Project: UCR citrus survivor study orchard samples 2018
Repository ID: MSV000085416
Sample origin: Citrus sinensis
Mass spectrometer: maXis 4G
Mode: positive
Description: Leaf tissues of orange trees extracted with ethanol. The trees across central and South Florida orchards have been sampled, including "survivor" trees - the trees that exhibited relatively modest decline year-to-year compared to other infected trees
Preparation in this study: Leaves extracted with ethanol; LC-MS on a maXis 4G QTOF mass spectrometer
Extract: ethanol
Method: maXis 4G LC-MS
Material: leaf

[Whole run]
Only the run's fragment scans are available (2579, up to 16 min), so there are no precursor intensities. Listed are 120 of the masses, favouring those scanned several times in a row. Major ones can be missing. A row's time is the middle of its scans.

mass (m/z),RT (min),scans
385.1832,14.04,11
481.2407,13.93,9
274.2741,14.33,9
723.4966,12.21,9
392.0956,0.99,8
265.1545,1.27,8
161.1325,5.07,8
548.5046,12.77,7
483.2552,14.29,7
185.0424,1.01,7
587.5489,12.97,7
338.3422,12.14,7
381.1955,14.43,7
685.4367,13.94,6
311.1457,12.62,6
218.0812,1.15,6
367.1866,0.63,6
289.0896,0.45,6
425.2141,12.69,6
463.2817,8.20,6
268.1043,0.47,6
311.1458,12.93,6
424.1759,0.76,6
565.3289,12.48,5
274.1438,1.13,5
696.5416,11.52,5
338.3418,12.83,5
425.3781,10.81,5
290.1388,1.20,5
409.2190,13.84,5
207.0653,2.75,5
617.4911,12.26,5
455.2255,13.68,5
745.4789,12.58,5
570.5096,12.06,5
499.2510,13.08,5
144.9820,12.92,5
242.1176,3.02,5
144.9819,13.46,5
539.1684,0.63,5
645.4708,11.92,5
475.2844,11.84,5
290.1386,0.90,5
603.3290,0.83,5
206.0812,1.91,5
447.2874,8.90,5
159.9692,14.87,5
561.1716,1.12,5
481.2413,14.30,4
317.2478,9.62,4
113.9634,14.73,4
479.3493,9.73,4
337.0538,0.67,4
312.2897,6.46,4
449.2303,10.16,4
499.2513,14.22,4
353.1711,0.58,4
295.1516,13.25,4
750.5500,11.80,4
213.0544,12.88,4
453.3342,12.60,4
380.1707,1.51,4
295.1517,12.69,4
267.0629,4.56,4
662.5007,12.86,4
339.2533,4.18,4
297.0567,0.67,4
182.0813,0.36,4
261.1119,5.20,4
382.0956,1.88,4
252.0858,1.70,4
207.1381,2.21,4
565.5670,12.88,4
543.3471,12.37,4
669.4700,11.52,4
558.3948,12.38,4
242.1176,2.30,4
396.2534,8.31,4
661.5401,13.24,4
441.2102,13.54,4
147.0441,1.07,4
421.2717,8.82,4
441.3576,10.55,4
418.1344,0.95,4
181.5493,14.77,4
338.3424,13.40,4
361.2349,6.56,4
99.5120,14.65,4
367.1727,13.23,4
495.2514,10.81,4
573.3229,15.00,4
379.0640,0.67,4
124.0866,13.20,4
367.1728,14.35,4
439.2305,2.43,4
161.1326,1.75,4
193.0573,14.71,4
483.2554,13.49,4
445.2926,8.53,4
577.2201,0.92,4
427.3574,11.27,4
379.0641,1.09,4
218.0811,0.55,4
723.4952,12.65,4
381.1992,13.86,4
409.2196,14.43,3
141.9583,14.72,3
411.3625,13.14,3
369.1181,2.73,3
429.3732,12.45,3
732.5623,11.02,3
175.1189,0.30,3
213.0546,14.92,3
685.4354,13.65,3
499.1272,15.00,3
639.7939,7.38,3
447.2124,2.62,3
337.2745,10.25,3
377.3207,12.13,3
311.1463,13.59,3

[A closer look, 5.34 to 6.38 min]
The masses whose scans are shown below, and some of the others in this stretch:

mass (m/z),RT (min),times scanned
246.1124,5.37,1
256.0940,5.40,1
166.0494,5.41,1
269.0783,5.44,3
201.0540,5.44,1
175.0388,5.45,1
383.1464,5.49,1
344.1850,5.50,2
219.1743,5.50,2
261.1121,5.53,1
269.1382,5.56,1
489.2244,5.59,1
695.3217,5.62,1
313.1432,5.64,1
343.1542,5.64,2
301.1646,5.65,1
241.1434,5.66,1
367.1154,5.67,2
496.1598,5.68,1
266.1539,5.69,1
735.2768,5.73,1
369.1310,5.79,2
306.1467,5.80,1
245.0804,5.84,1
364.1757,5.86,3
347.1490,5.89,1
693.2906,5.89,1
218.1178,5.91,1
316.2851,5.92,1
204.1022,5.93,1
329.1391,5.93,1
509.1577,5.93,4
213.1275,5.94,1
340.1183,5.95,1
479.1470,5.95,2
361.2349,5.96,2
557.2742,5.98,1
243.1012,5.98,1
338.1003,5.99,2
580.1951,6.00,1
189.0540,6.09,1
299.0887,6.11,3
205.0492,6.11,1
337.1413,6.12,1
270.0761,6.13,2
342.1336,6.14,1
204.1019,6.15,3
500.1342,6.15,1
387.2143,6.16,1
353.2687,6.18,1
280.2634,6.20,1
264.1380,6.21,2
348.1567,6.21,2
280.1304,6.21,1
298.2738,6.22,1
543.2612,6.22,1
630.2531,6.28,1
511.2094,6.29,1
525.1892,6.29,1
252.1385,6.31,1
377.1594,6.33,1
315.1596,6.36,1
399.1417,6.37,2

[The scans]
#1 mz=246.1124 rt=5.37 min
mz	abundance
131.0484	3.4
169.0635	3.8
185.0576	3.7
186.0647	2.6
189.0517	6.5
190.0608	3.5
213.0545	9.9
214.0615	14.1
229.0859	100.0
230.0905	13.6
The ion is C14H16NO3+. This ion alone may not settle the call.
Annotated peaks:
214.0615 = C13H10O3+•
229.0859 = C14H13O3+

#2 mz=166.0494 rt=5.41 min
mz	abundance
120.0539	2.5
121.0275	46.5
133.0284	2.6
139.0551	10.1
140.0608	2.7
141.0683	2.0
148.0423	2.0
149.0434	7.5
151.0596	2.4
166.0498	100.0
Tentative composition C8H8NO3+. A better scan would help confirm this.
Annotated peaks:
121.0275 = C7H5O2+
166.0498 = C8H8NO3+ precursor

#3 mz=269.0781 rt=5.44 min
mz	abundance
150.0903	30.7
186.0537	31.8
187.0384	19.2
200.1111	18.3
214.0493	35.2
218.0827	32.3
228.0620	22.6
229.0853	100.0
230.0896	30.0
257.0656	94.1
Tentative composition C14H14NaO4+. Much of the strong signal is not assigned to this ion.

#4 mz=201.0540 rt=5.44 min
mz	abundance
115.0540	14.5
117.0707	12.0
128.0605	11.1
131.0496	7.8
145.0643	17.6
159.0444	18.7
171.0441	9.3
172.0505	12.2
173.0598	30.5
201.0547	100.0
The ion is C12H9O3+.
Annotated peaks:
115.0540 = C9H7+
117.0707 = C9H9+
131.0496 = C9H7O+
145.0643 = C10H9O+
159.0444 = C10H7O2+
171.0441 = C11H7O2+
173.0598 = C11H9O2+
201.0547 = C12H9O3+ precursor

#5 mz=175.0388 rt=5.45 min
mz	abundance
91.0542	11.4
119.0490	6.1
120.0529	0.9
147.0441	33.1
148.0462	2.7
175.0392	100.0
The ion is C10H7O3+.
Annotated peaks:
91.0542 = C7H7+
119.0490 = C8H7O+
147.0441 = C9H7O2+
175.0392 = C10H7O3+ precursor

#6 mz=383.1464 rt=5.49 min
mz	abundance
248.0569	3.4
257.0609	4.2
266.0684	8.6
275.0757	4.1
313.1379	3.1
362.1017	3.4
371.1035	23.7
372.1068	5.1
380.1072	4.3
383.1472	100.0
Tentative composition C20H24NaO6+. A better scan would help confirm this.

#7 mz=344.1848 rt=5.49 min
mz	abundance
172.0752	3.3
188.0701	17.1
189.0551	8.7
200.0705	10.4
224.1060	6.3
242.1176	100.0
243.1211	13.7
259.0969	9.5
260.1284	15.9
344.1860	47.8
The ion is C20H26NO4+.
Annotated peaks:
188.0701 = C11H10NO2+
189.0551 = C11H9O3+
200.0705 = C12H10NO2+
224.1060 = C15H14NO+
242.1176 = C15H16NO2+
259.0969 = C15H15O4+
260.1284 = C15H18NO3+
344.1860 = C20H26NO4+ precursor

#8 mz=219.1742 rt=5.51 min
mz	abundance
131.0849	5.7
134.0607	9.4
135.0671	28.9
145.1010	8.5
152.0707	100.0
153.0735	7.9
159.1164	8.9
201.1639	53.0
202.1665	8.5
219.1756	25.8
The ion is C15H23O+. Much of the strong signal is not assigned to this ion.

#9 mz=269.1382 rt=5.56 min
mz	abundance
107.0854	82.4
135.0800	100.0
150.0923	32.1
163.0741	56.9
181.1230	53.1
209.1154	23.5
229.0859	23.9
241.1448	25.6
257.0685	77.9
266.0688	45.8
The ion is C14H21O5+.

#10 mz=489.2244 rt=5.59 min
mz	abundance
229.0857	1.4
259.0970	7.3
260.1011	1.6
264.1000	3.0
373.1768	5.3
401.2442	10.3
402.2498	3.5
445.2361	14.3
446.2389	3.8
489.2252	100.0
Ion C28H34NaO6+, likely [M+Na]+ of C28H34O6; structure open.
Annotated peaks:
229.0857 = C14H13O3+
259.0970 = C15H15O4+
264.1000 = C14H16O5+•
373.1768 = C23H26NaO3+
401.2442 = C26H34NaO2+
445.2361 = C27H34NaO4+
489.2252 = C28H34NaO6+ precursor

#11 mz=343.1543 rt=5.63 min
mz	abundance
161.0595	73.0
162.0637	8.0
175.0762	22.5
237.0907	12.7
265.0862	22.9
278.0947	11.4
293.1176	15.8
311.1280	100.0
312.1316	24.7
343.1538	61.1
The ion is C20H23O5+.
Annotated peaks:
161.0595 = C10H9O2+
175.0762 = C11H11O2+
237.0907 = C16H13O2+
265.0862 = C17H13O3+
278.0947 = C18H14O3+•
293.1176 = C19H17O3+
311.1280 = C19H19O4+
343.1538 = C20H23O5+ precursor

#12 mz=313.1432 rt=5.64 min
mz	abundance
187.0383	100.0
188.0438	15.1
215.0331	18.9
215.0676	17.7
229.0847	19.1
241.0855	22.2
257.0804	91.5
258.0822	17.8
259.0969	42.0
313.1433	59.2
The ion is C19H21O4+.
Annotated peaks:
187.0383 = C11H7O3+
215.0331 = C12H7O4+
229.0847 = C14H13O3+
241.0855 = C15H13O3+
257.0804 = C15H13O4+
259.0969 = C15H15O4+
313.1433 = C19H21O4+ precursor

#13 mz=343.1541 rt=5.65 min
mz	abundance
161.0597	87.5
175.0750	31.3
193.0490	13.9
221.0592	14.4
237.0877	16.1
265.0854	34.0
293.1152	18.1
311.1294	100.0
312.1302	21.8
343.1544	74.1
The ion is C20H23O5+. A better scan would help confirm this.

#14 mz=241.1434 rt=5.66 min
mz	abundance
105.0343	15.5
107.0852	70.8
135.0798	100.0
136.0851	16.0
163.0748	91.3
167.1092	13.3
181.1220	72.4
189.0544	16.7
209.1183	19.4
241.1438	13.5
Ion C13H21O4+, likely [M+H]+ of C13H20O4; structure open.
Annotated peaks:
105.0343 = C7H5O+
107.0852 = C8H11+
135.0798 = C9H11O+
163.0748 = C10H11O2+
181.1220 = C11H17O2+
209.1183 = C12H17O3+
241.1438 = C13H21O4+ precursor

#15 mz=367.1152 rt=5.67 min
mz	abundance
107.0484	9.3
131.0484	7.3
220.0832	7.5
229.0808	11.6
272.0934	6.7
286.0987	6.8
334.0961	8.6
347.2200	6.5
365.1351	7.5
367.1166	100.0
Tentative composition C19H20NaO6+. A better scan would help confirm this.

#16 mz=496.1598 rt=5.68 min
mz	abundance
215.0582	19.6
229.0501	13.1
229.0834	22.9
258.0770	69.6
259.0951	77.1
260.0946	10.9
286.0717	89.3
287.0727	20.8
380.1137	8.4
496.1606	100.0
Ion C26H26NO9+, likely [M+H]+ of C26H25NO9; structure open. A better scan would help confirm this.
Annotated peaks:
215.0582 = C12H9NO3+•
229.0501 = C13H9O4+
258.0770 = C14H12NO4+
286.0717 = C15H12NO5+
380.1137 = C21H18NO6+
496.1606 = C26H26NO9+ precursor
Chance of each structure for C26H25NO9 [M+H]+:
COc1cc(O)c2c(=O)c3ccc4c(c3n(C)c2c1)OC(CO)C(c1cc(OC)c(O)c(OC)c1)O4 (in silico), p=0.10
none of these, p=0.90

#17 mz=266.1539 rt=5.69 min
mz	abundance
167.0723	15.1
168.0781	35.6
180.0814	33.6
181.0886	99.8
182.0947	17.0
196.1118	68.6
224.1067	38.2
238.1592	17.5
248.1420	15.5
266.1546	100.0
Ion C18H20NO+, likely [M+H]+ of C18H19NO; structure open. A better scan would help confirm this.
Annotated peaks:
167.0723 = C12H9N+•
180.0814 = C13H10N+
181.0886 = C13H11N+•
196.1118 = C14H14N+
224.1067 = C15H14NO+
238.1592 = C17H20N+
266.1546 = C18H20NO+ precursor

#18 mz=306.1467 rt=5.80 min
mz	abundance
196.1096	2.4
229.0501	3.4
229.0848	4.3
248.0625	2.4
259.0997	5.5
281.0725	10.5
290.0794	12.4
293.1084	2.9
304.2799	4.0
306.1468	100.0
The ion is C18H21NNaO2+. This ion alone may not settle the call.

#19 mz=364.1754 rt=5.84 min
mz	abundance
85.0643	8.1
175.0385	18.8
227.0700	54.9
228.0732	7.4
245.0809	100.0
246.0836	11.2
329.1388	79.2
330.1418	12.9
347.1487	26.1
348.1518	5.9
Tentatively CC(C)CC(=O)OC1C(O)c2c(ccc3ccc(=O)oc23)OC1(C)C or a related isomer (C19H22O6, [M+NH4]+).
Annotated peaks:
85.0643 = C5H9O+
175.0385 = C10H7O3+
245.0809 = C14H13O4+
329.1388 = C19H21O5+
347.1487 = C19H23O6+
Chance of each structure for C19H22O6 [M+NH4]+:
CC(C)CC(=O)OC1C(O)c2c(ccc3ccc(=O)oc23)OC1(C)C, p=0.34
CC(C)CC(=O)OC1c2c(ccc3ccc(=O)oc23)OC(C)(C)C1O, p=0.08
CCC(C)C(=O)OC1C(O)c2c(ccc3ccc(=O)oc23)OC1(C)C, p=0.06
CCC(C)C(=O)OC1c2c(ccc3ccc(=O)oc23)OC(C)(C)C1O, p=0.03
none of these, p=0.49

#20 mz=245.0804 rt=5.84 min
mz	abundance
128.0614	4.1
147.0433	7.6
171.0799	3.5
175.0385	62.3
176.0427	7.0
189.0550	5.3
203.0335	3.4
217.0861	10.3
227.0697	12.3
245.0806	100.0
The ion is C14H13O4+. May be an in-source fragment.
Annotated peaks:
147.0433 = C9H7O2+
171.0799 = C12H11O+
175.0385 = C10H7O3+
189.0550 = C11H9O3+
203.0335 = C11H7O4+
217.0861 = C13H13O3+
227.0697 = C14H11O3+
245.0806 = C14H13O4+ precursor

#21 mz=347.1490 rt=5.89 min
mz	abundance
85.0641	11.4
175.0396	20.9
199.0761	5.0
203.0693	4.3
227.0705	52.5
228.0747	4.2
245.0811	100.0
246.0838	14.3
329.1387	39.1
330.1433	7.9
Elutes with scan 19, and together they fit one molecule, C19H22O6, as [M+NH4]+ there and [M+H]+ here. So this ion is probably C19H23O6+.
Annotated peaks:
85.0641 = C5H9O+
175.0396 = C10H7O3+
199.0761 = C13H11O2+
203.0693 = C12H11O3+
227.0705 = C14H11O3+
245.0811 = C14H13O4+
329.1387 = C19H21O5+
Chance of each structure for C19H22O6 [M+H]+:
CC(C)CC(=O)OC1C(O)c2c(ccc3ccc(=O)oc23)OC1(C)C, p=0.47
CCC(C)C(=O)OC1C(O)c2c(ccc3ccc(=O)oc23)OC1(C)C, p=0.08
CC(C)CC(=O)OC1c2c(ccc3ccc(=O)oc23)OC(C)(C)C1O, p=0.03
none of these, p=0.42

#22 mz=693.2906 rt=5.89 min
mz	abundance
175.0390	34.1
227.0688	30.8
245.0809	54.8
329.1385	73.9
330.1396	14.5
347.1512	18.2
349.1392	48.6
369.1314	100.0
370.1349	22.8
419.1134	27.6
Appears at about the same time as scan 19, and together they fit one molecule, C19H22O6, as [M+NH4]+ there and [2M+H]+ here. The ion is then C38H45O12+.
Annotated peaks:
175.0390 = C10H7O3+
245.0809 = C14H13O4+
329.1385 = C19H21O5+
369.1314 = C21H21O6+
419.1134 = C24H19O7+

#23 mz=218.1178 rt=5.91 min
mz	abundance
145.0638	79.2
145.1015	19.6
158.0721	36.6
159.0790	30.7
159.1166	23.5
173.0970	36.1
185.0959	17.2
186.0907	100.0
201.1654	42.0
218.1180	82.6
The ion is C13H16NO2+.
Annotated peaks:
145.0638 = C10H9O+
145.1015 = C11H13+
158.0721 = C11H10O+•
159.1166 = C12H15+
173.0970 = C12H13O+
186.0907 = C12H12NO+
218.1180 = C13H16NO2+ precursor

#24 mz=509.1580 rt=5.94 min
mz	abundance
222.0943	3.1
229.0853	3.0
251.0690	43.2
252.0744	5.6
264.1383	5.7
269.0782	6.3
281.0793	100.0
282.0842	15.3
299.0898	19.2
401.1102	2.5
Ion C29H26NaO7+, likely [M+Na]+ of C29H26O7; structure open. A better scan would help confirm this.
Annotated peaks:
269.0782 = C14H14NaO4+
281.0793 = C15H14NaO4+
299.0898 = C15H16NaO5+

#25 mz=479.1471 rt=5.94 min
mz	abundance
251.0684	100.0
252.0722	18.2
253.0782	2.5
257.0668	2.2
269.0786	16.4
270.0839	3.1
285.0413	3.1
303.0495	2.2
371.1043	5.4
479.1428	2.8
The ion is C28H24NaO6+.
Annotated peaks:
251.0684 = C14H12NaO3+
269.0786 = C14H14NaO4+
371.1043 = C25H16NaO2+
479.1428 = C28H24NaO6+ precursor

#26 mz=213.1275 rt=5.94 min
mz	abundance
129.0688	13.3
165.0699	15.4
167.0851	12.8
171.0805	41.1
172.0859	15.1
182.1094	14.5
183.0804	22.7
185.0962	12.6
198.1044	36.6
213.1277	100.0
The ion is C15H17O+.
Annotated peaks:
165.0699 = C13H9+
167.0851 = C13H11+
171.0805 = C12H11O+
182.1094 = C14H14+•
183.0804 = C13H11O+
185.0962 = C13H13O+
198.1044 = C14H14O+•
213.1277 = C15H17O+ precursor

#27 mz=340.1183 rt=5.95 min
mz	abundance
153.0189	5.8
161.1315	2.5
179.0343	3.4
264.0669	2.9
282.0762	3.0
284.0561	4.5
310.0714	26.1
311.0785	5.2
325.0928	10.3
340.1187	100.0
The ion is C19H18NO5+.
Annotated peaks:
153.0189 = C7H5O4+
179.0343 = C9H7O4+
264.0669 = C16H10NO3+
282.0762 = C16H12NO4+
284.0561 = C15H10NO5+
310.0714 = C17H12NO5+
311.0785 = C17H13NO5+•
325.0928 = C18H15NO5+•
340.1187 = C19H18NO5+ precursor

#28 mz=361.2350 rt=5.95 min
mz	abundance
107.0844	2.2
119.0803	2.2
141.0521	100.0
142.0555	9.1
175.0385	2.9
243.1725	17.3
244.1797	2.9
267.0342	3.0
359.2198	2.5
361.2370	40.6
Ion C20H34NaO4+, likely [M+Na]+ of C20H34O4; structure open. Likely class: Prenol lipids.
Annotated peaks:
141.0521 = C5H10NaO3+
243.1725 = C15H24NaO+
361.2370 = C20H34NaO4+ precursor

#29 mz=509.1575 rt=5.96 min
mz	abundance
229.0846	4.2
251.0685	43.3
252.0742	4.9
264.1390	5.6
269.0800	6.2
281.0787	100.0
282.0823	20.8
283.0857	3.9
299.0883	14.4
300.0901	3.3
Ion C29H26NaO7+, likely [M+Na]+ of C29H26O7; structure open. A better scan would help confirm this.
Annotated peaks:
229.0846 = C12H14NaO3+
251.0685 = C14H12NaO3+
269.0800 = C16H13O4+
281.0787 = C15H14NaO4+
299.0883 = C15H16NaO5+

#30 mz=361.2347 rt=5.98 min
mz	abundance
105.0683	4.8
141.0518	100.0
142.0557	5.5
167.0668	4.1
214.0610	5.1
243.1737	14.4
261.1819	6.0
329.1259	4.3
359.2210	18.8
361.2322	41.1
The ion is C20H34NaO4+.
Annotated peaks:
141.0518 = C5H10NaO3+
243.1737 = C17H23O+
261.1819 = C15H26NaO2+
361.2322 = C20H34NaO4+ precursor

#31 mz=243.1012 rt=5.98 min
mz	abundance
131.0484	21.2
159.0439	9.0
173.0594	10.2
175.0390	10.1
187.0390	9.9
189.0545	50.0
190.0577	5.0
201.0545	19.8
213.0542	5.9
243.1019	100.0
The ion is C15H15O3+. Likely class: Coumarins and derivatives.
Annotated peaks:
131.0484 = C9H7O+
159.0439 = C10H7O2+
173.0594 = C11H9O2+
175.0390 = C10H7O3+
187.0390 = C11H7O3+
189.0545 = C11H9O3+
201.0545 = C12H9O3+
213.0542 = C13H9O3+
243.1019 = C15H15O3+ precursor

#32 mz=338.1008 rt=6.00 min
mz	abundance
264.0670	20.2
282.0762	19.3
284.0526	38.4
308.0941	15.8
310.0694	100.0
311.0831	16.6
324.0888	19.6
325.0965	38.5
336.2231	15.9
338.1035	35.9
Tentative composition C17H17NNaO5+. This ion alone may not settle the call.
Annotated peaks:
282.0762 = C16H12NO4+
284.0526 = C13H11NNaO5+
310.0694 = C15H13NNaO5+
338.1035 = C17H17NNaO5+ precursor

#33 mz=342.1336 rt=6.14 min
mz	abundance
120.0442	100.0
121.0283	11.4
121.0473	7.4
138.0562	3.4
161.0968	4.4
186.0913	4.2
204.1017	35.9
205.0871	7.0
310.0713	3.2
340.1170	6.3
Ion C19H20NO5+, likely [M+H]+ of C19H19NO5; structure open.
Annotated peaks:
120.0442 = C7H6NO+
121.0283 = C7H5O2+
161.0968 = C11H13O+
186.0913 = C12H12NO+
204.1017 = C12H14NO2+

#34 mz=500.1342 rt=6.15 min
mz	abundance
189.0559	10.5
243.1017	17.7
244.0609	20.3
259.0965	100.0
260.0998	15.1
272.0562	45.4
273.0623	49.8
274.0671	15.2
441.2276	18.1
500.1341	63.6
Ion C28H22NO8+, likely [M+H]+ of C28H21NO8; structure open. Likely class: Quinolines and derivatives.
Annotated peaks:
243.1017 = C15H15O3+
244.0609 = C13H10NO4+
259.0965 = C15H15O4+
272.0562 = C14H10NO5+
273.0623 = C14H11NO5+•
500.1341 = C28H22NO8+ precursor
Chance of each structure for C28H21NO8 [M+H]+:
COc1cc(O)c2c(=O)c3ccc(O)c(OC4=CC(C)(C)Oc5ccc6ccc(=O)oc6c54)c3[nH]c2c1 (in silico), p=0.06
Cn1c2cc(O)cc(O)c2c(=O)c2ccc3c(c21)OCC(C)(C=Cc1c(O)ccc2ccc(=O)oc12)O3 (in silico), p=0.04
none of these, p=0.90

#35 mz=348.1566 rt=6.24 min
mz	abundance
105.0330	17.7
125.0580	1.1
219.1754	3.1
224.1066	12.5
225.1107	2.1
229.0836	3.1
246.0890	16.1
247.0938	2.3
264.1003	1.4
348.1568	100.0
Ion C20H23NNaO3+, likely [M+Na]+ of C20H23NO3; structure open.
Annotated peaks:
105.0330 = C7H5O+
125.0580 = C5H10NaO2+
224.1066 = C15H14NO+
229.0836 = C12H14NaO3+
246.0890 = C15H13NNaO+
264.1003 = C15H15NNaO2+
348.1568 = C20H23NNaO3+ precursor

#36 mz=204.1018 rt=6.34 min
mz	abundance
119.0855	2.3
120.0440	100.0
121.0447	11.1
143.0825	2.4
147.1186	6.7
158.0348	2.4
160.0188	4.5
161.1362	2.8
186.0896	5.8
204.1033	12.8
Ion C12H14NO2+, likely [M+H]+ of C12H13NO2; structure open.
Annotated peaks:
120.0440 = C7H6NO+
204.1033 = C12H14NO2+ precursor

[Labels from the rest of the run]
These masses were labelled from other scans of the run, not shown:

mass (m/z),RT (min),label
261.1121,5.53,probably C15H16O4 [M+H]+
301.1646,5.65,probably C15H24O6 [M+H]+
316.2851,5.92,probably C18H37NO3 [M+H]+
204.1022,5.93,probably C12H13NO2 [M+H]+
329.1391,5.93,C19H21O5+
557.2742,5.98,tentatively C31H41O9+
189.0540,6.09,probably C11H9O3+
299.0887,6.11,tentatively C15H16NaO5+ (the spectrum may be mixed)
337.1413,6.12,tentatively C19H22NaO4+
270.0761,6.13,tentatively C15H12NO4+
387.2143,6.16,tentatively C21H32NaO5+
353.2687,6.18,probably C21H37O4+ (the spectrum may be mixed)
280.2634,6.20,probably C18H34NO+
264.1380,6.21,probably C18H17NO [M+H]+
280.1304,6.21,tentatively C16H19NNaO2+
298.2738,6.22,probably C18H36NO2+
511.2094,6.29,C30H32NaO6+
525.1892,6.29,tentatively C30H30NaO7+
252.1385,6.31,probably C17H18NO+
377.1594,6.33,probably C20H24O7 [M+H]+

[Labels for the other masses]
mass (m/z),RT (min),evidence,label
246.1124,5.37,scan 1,probably C14H16NO3+
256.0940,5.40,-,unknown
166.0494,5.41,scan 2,tentatively C8H8NO3+
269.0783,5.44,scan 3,tentatively C14H14NaO4+ (the spectrum may be mixed)
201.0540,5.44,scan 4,C12H9O3+
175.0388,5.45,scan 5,C10H7O3+
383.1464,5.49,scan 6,tentatively C20H24NaO6+
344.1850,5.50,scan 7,C20H26NO4+
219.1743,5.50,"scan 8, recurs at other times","probably C15H23O+ (the spectrum may be mixed) (perhaps background, or a peak's tail)"
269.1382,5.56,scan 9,probably C14H21O5+
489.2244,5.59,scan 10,probably C28H34O6 [M+Na]+
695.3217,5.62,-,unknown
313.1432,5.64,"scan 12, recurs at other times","C19H21O4+ (perhaps background, or a peak's tail)"
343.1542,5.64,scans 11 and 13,C20H23O5+
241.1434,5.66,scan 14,probably C13H20O4 [M+H]+
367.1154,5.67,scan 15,tentatively C19H20NaO6+
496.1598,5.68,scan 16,probably C26H25NO9 [M+H]+
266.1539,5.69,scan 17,probably C18H19NO [M+H]+
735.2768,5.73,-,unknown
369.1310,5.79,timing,probably [M+Na]+ of the molecule that gives 364.1757 (C19H22O6)
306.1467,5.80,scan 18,probably C18H21NNaO2+
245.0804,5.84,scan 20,C14H13O4+
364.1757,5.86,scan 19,"tentatively CC(C)CC(=O)OC1C(O)c2c(ccc3ccc(=O)oc23)OC1(C)C or an isomer, C19H22O6 [M+NH4]+"
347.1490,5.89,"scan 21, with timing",probably [M+H]+ of the molecule that gives 364.1757 (C19H22O6)
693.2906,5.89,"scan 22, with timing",probably [2M+H]+ of the molecule that gives 364.1757 (C19H22O6)
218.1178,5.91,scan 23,C13H16NO2+
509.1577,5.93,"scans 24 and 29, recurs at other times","probably C29H26O7 [M+Na]+ (perhaps background, or a peak's tail)"
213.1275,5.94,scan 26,C15H17O+
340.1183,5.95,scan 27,C19H18NO5+
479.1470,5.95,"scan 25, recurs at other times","C28H24NaO6+ (perhaps background, or a peak's tail)"
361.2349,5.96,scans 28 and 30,probably C20H34O4 [M+Na]+
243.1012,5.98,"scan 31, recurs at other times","C15H15O3+ (perhaps background, or a peak's tail)"
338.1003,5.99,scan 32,tentatively C17H17NNaO5+
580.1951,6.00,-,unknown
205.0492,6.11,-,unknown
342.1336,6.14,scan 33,probably C19H19NO5 [M+H]+
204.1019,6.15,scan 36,probably C12H13NO2 [M+H]+
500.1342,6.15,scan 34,probably C28H21NO8 [M+H]+
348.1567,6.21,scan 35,probably C20H23NO3 [M+Na]+
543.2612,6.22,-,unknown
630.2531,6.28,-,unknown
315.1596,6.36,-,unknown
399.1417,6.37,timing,probably [M+Na]+ of the molecule that gives 377.1594 (C20H24O7)

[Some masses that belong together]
- At 5.86 min, 4 masses probably come from one molecule, tentatively CC(C)CC(=O)OC1C(O)c2c(ccc3ccc(=O)oc23)OC1(C)C or an isomer (C19H22O6): 364.1757 [M+NH4]+, 347.1490 [M+H]+, 369.1310 [M+Na]+ and 693.2906 [2M+H]+.
- At 6.33 min, 2 masses probably come from one molecule, C20H24O7: 377.1594 [M+H]+ and 399.1417 [M+Na]+.